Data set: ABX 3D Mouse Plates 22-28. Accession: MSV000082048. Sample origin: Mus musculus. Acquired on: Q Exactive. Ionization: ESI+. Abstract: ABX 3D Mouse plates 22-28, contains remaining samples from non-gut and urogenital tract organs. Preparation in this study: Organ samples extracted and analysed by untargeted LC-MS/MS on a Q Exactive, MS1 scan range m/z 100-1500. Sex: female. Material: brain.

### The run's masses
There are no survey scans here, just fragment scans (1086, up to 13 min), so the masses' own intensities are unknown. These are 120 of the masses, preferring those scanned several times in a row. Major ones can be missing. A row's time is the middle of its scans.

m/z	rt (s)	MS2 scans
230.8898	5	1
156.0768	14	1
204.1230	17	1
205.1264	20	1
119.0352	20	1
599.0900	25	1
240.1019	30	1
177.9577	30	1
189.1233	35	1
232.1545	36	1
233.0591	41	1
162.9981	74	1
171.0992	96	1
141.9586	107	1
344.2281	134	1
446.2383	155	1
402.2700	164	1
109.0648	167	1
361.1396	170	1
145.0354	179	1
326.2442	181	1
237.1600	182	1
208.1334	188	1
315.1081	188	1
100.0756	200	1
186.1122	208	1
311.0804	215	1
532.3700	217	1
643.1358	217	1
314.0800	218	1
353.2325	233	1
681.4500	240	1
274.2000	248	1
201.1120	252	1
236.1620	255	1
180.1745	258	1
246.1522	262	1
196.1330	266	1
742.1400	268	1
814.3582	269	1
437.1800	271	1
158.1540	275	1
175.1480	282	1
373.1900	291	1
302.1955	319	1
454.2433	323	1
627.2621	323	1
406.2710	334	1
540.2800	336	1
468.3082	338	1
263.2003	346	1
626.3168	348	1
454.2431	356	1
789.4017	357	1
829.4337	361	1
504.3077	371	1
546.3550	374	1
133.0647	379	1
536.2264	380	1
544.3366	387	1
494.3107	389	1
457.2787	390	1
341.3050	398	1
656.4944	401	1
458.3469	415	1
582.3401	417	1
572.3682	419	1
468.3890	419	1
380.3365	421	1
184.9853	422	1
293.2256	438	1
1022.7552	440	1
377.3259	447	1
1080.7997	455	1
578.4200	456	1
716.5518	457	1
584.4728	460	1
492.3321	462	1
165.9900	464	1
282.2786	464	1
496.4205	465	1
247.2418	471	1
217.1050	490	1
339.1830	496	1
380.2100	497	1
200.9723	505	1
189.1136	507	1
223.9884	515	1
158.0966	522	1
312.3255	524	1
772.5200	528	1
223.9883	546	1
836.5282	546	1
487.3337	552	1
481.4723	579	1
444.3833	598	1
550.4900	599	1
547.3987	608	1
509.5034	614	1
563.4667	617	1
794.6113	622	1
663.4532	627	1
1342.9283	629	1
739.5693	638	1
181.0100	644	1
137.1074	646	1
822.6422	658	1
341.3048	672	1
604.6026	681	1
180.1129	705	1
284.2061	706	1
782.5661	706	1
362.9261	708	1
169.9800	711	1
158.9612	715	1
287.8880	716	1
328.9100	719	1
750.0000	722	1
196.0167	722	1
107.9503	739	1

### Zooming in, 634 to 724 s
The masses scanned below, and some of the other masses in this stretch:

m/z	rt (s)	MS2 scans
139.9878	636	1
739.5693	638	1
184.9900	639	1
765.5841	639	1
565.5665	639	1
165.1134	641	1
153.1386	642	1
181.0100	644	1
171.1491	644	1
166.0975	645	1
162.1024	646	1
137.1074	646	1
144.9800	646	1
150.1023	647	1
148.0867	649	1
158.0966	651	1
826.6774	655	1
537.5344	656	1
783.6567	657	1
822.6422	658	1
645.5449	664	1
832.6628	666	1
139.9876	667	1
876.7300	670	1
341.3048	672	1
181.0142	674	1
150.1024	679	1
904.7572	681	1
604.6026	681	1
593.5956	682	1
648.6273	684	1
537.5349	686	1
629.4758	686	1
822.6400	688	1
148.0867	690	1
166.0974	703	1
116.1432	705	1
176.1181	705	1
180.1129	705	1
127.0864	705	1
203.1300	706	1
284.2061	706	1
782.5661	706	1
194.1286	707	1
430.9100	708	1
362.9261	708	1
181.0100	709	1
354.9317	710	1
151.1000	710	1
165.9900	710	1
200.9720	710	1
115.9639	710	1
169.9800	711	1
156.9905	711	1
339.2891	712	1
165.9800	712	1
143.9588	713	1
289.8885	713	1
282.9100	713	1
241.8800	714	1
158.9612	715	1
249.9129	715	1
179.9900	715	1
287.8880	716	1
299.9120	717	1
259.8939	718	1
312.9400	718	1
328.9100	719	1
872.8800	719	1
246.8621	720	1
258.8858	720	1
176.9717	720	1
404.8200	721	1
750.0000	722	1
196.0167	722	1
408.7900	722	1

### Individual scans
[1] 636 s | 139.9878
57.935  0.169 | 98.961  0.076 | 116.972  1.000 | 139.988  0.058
Reads as inorganic or metal-containing ion.

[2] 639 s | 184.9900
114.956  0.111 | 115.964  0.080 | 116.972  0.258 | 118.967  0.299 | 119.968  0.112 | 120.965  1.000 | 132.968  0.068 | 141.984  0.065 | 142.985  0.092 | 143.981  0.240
Reads as inorganic or metal-containing ion.

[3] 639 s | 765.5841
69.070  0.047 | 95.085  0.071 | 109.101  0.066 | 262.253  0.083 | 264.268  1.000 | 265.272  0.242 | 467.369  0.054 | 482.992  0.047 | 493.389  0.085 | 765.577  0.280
Fragments with one fitting formula: 109.101 C8H13+, 95.085 C7H11+. Formula: undetermined. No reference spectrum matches.

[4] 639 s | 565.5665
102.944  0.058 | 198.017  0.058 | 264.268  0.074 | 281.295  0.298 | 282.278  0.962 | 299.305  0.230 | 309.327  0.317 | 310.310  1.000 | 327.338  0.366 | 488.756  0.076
[M+H]+ of C36H72N2O2; probably N-[2-(hexadecanoylamino)ethyl]octadecanamide, CCCCCCCCCCCCCCCCCC(=O)NCCNC(=O)CCCCCCCCCCCCCCC or a near isomer.
Assigned peaks: m/z 327.338 C20H43N2O+; m/z 310.310 C20H40NO+; m/z 309.327 C20H41N2+; m/z 299.305 C18H39N2O+; m/z 282.278 C18H36NO+; m/z 281.295 C18H37N2+

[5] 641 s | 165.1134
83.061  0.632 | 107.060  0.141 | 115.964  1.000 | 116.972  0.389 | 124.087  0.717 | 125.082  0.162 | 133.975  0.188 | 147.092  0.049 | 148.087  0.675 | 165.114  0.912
Ion formula probably C8H13N4+.
Assigned peaks: m/z 165.114 C8H13N4+ (precursor); m/z 148.087 C8H10N3+ (NH3 lost); m/z 125.082 C5H9N4+ (C3H4 lost); m/z 124.087 C6H10N3+ (C2H3N lost); m/z 107.060 C6H7N2+ (C2H6N2 lost); m/z 83.061 C4H7N2+ (C4H6N2 lost)

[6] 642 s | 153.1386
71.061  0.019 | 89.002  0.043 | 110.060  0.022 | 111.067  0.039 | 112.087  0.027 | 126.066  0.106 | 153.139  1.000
Ion formula probably C9H17N2+. A better scan would help confirm this.

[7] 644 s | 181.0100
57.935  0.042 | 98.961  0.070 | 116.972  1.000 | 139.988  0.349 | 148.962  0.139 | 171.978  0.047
Reads as inorganic or metal-containing ion.

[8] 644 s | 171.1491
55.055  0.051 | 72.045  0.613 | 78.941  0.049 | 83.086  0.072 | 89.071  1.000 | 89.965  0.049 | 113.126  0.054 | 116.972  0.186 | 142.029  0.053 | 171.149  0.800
Likely formula C9H18N2O ([M+H]+, ion C9H19N2O+).
Candidates for C9H18N2O [M+H]+, with the chance of each: 3-Cyclohexyl-1,1-dimethylurea, CN(C)C(=O)NC1CCCCC1 (0.19); something else (0.81)
Assigned peaks: m/z 171.149 C9H19N2O+ (precursor); m/z 89.071 C3H9N2O+ (C6H10 lost); m/z 83.086 C6H11+ (C3H8N2O lost); m/z 72.045 C3H6NO+ (C6H13N lost); m/z 55.055 C4H7+

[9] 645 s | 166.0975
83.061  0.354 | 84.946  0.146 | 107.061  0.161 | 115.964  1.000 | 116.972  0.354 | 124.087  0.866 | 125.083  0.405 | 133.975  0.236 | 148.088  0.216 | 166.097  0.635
Likely formula C8H11N3O ([M+H]+, ion C8H12N3O+). A better scan would help confirm this.
Assigned peaks: m/z 166.097 C8H12N3O+ (precursor); m/z 148.088 C8H10N3+ (H2O lost); m/z 124.087 C6H10N3+ (C2H2O lost); m/z 107.061 C6H7N2+ (C2H5NO lost); m/z 83.061 C4H7N2+ (C4H5NO lost)

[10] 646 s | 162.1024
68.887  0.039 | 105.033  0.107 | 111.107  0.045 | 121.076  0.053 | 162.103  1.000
The ion is C9H12N3+. A better scan would help confirm this.

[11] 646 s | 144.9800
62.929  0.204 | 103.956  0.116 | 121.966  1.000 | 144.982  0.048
Reads as inorganic or metal-containing ion. A better scan would help confirm this.

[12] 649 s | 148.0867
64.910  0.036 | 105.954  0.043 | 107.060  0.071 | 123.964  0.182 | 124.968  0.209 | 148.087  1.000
The ion is C8H10N3+. A better scan would help confirm this.

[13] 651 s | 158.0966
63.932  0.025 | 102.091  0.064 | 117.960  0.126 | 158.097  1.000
Reads as inorganic or metal-containing ion. A better scan would help confirm this.

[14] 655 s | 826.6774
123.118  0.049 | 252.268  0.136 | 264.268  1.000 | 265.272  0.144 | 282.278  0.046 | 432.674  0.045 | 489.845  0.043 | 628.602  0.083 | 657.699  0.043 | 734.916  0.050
Probably HexCer 42:2;O3, C48H91NO9, as [M+H]+.
Assigned peaks: m/z 628.602 C42H78NO2+; m/z 282.278 C18H36NO+; m/z 264.268 C18H34N+; m/z 252.268 C17H34N+; m/z 123.118 C9H15+

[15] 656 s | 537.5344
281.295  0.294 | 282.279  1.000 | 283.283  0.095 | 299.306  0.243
[M+H]+ of C34H68N2O2; a weak lead is N-[2-(hexadecanoylamino)ethyl]hexadecanamide, CCCCCCCCCCCCCCCC(=O)NCCNC(=O)CCCCCCCCCCCCCCC or something close to it. Class: Fatty Acyls.
Assigned peaks: m/z 299.306 C18H39N2O+; m/z 282.279 C18H36NO+; m/z 281.295 C18H37N2+

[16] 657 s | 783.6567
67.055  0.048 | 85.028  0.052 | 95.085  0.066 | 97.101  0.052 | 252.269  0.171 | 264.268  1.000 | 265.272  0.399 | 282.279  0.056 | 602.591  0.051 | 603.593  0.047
Fragments with one fitting formula: 97.101 C7H13+, 95.085 C7H11+, 85.028 C4H5O2+. Formula: undetermined. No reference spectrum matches.

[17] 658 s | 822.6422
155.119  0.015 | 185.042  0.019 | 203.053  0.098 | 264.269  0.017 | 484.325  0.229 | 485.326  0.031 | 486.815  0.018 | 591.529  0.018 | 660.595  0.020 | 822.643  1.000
Likely formula C46H89NO9 ([M+Na]+, ion C46H89NNaO9+).
Assigned peaks: m/z 822.643 C46H89NNaO9+ (precursor); m/z 660.595 C42H78NO4+; m/z 484.325 C24H47NNaO7+; m/z 264.269 C18H34N+; m/z 203.053 C6H12NaO6+; m/z 185.042 C6H10NaO5+

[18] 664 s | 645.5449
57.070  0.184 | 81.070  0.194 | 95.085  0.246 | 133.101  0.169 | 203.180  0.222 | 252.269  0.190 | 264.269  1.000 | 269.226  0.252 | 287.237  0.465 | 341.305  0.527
The ion is C41H73O5+. Class: Glycerolipids.
Assigned peaks: m/z 341.305 C21H41O3+; m/z 287.237 C20H31O+; m/z 269.226 C20H29+; m/z 203.180 C15H23+; m/z 133.101 C10H13+; m/z 95.085 C7H11+; m/z 81.070 C6H9+; m/z 57.070 C4H9+

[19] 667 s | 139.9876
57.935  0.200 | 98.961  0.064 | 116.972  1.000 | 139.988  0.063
Reads as inorganic or metal-containing ion.

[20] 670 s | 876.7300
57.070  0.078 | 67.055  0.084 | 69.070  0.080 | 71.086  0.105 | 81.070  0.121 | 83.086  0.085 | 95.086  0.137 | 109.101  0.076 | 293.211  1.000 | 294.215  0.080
Ion formula probably C53H98NO8+.
Assigned peaks: m/z 293.211 C18H29O3+; m/z 109.101 C8H13+; m/z 95.086 C7H11+; m/z 83.086 C6H11+; m/z 81.070 C6H9+; m/z 71.086 C5H11+; m/z 69.070 C5H9+; m/z 67.055 C5H7+; m/z 57.070 C4H9+

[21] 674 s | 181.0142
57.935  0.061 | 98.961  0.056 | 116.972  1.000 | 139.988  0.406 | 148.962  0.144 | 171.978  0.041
Reads as inorganic or metal-containing ion.

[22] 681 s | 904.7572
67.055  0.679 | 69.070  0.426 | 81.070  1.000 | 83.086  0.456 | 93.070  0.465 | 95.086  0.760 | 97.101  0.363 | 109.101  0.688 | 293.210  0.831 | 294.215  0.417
Ion formula probably C55H102NO8+.
Assigned peaks: m/z 293.210 C18H29O3+; m/z 109.101 C8H13+; m/z 97.101 C7H13+; m/z 95.086 C7H11+; m/z 93.070 C7H9+; m/z 83.086 C6H11+; m/z 81.070 C6H9+; m/z 69.070 C5H9+; m/z 67.055 C5H7+

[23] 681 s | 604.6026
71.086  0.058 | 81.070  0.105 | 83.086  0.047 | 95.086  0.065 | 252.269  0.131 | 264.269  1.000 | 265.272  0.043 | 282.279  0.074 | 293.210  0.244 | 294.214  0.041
ceramide; Cer 18:1;O2/22:0; C40H79NO3; [M+H-H2O]+. Double-bond positions are not determined.
Assigned peaks: m/z 282.279 C18H36NO+; m/z 264.269 C18H34N+; m/z 252.269 C17H34N+; m/z 95.086 C7H11+; m/z 83.086 C6H11+; m/z 81.070 C6H9+; m/z 71.086 C5H11+

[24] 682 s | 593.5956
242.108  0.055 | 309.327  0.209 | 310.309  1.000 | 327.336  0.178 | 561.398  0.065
The ion is C38H77N2O2+.

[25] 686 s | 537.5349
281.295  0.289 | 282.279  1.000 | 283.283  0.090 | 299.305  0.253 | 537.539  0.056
[M+H]+ of C34H68N2O2; a weak lead is N-[2-(hexadecanoylamino)ethyl]hexadecanamide, CCCCCCCCCCCCCCCC(=O)NCCNC(=O)CCCCCCCCCCCCCCC or something close to it. Class: Fatty Acyls.
Assigned peaks: m/z 537.539 C34H69N2O2+ (precursor); m/z 299.305 C18H39N2O+; m/z 282.279 C18H36NO+; m/z 281.295 C18H37N2+

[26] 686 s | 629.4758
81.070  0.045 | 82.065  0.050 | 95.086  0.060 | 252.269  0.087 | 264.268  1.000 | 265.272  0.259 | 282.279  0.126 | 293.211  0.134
Fragments with one fitting formula: 95.086 C7H11+, 82.065 C5H8N+. Formula: undetermined. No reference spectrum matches.

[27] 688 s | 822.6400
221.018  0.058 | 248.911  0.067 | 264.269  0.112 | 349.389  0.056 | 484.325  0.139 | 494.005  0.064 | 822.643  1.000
Tentatively the lipid HexCer 40:1;O3 (C46H89NO9, [M+Na]+). A better scan would help confirm this.
Assigned peaks: m/z 822.643 C46H89NNaO9+ (precursor); m/z 264.269 C18H34N+

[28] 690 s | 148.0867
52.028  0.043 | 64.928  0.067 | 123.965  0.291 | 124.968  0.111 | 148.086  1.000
Ion formula probably C8H10N3+. A better scan would help confirm this.

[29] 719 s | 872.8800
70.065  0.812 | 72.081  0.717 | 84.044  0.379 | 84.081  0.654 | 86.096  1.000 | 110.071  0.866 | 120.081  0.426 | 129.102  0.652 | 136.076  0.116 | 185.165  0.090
Fragments with one fitting formula: 136.076 C8H10NO+, 129.102 C6H13N2O+, 120.081 C8H10N+, 110.071 C5H8N3+, 86.096 C5H12N+, 84.081 C5H10N+, 84.044 C4H6NO+, 72.081 C4H10N+, 70.065 C4H8N+. Formula: undetermined. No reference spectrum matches.

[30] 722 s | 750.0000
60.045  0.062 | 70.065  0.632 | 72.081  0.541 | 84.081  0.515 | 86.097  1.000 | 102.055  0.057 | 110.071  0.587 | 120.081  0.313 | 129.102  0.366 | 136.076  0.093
Fragments with one fitting formula: 136.076 C8H10NO+, 129.102 C6H13N2O+, 120.081 C8H10N+, 110.071 C5H8N3+, 102.055 C4H8NO2+, 86.097 C5H12N+, 84.081 C5H10N+, 72.081 C4H10N+, 70.065 C4H8N+, 60.045 C2H6NO+. Formula: undetermined. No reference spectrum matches.

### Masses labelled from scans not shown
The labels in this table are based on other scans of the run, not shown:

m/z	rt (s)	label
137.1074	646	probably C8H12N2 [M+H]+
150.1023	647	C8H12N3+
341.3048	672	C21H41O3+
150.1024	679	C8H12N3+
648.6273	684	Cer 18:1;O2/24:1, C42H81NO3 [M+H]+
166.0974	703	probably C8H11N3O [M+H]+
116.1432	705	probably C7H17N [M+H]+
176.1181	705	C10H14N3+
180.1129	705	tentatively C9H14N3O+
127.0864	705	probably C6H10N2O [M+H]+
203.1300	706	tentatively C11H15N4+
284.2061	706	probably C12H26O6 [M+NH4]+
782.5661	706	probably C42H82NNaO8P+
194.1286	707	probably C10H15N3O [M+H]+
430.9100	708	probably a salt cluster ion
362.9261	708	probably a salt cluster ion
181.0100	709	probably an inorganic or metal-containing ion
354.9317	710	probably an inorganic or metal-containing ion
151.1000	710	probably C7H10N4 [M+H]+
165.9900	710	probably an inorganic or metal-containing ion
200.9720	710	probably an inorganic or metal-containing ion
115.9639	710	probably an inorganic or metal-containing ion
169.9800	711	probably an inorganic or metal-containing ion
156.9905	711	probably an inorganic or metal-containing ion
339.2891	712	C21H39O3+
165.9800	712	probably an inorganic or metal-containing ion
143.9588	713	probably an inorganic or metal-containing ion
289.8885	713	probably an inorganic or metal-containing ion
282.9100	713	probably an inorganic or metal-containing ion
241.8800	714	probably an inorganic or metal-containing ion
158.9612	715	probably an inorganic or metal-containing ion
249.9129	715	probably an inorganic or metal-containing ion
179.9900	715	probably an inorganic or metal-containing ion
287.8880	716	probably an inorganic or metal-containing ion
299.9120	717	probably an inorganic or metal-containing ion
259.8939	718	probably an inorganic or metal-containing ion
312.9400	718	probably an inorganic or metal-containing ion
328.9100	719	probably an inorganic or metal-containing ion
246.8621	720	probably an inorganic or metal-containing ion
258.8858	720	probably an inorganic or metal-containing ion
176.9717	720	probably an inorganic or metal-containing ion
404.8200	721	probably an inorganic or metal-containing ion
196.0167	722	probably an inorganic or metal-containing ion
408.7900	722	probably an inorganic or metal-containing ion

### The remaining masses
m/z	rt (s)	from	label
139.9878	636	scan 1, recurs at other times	probably an inorganic or metal-containing ion (perhaps background, or a peak's tail)
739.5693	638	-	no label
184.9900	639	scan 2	probably an inorganic or metal-containing ion
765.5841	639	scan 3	no label
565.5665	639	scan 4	likely N-[2-(hexadecanoylamino)ethyl]octadecanamide or an isomer, C36H72N2O2 [M+H]+, usually a lab contaminant
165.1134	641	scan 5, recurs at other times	tentatively C8H13N4+ (perhaps background, or a peak's tail)
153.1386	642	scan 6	tentatively C9H17N2+
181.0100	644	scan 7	probably an inorganic or metal-containing ion
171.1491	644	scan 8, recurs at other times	probably C9H18N2O [M+H]+ (perhaps background, or a peak's tail)
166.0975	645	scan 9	probably C8H11N3O [M+H]+
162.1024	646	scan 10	probably C9H12N3+
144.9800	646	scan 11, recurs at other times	probably an inorganic or metal-containing ion (perhaps background, or a peak's tail)
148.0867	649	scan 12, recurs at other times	probably C8H10N3+ (perhaps background, or a peak's tail)
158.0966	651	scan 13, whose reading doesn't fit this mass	no label
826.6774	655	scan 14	likely HexCer 42:2;O3, C48H91NO9 [M+H]+
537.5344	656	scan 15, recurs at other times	tentatively N-[2-(hexadecanoylamino)ethyl]hexadecanamide or an isomer, C34H68N2O2 [M+H]+, usually a lab contaminant (perhaps background, or a peak's tail)
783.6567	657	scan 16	no label
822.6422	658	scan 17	probably C46H89NO9 [M+Na]+
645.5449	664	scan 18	C41H73O5+
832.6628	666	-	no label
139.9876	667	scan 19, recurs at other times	probably an inorganic or metal-containing ion (perhaps background, or a peak's tail)
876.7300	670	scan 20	tentatively C53H98NO8+
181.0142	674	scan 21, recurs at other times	probably an inorganic or metal-containing ion (perhaps background, or a peak's tail)
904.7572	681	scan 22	tentatively C55H102NO8+
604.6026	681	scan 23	Cer 18:1;O2/22:0, C40H79NO3 [M+H-H2O]+
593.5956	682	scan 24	probably C38H77N2O2+
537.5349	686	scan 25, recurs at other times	tentatively N-[2-(hexadecanoylamino)ethyl]hexadecanamide or an isomer, C34H68N2O2 [M+H]+, usually a lab contaminant (perhaps background, or a peak's tail)
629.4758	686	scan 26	no label
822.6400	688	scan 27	tentatively HexCer 40:1;O3, C46H89NO9 [M+Na]+
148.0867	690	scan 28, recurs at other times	tentatively C8H10N3+ (perhaps background, or a peak's tail)
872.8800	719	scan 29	no label
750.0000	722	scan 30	no label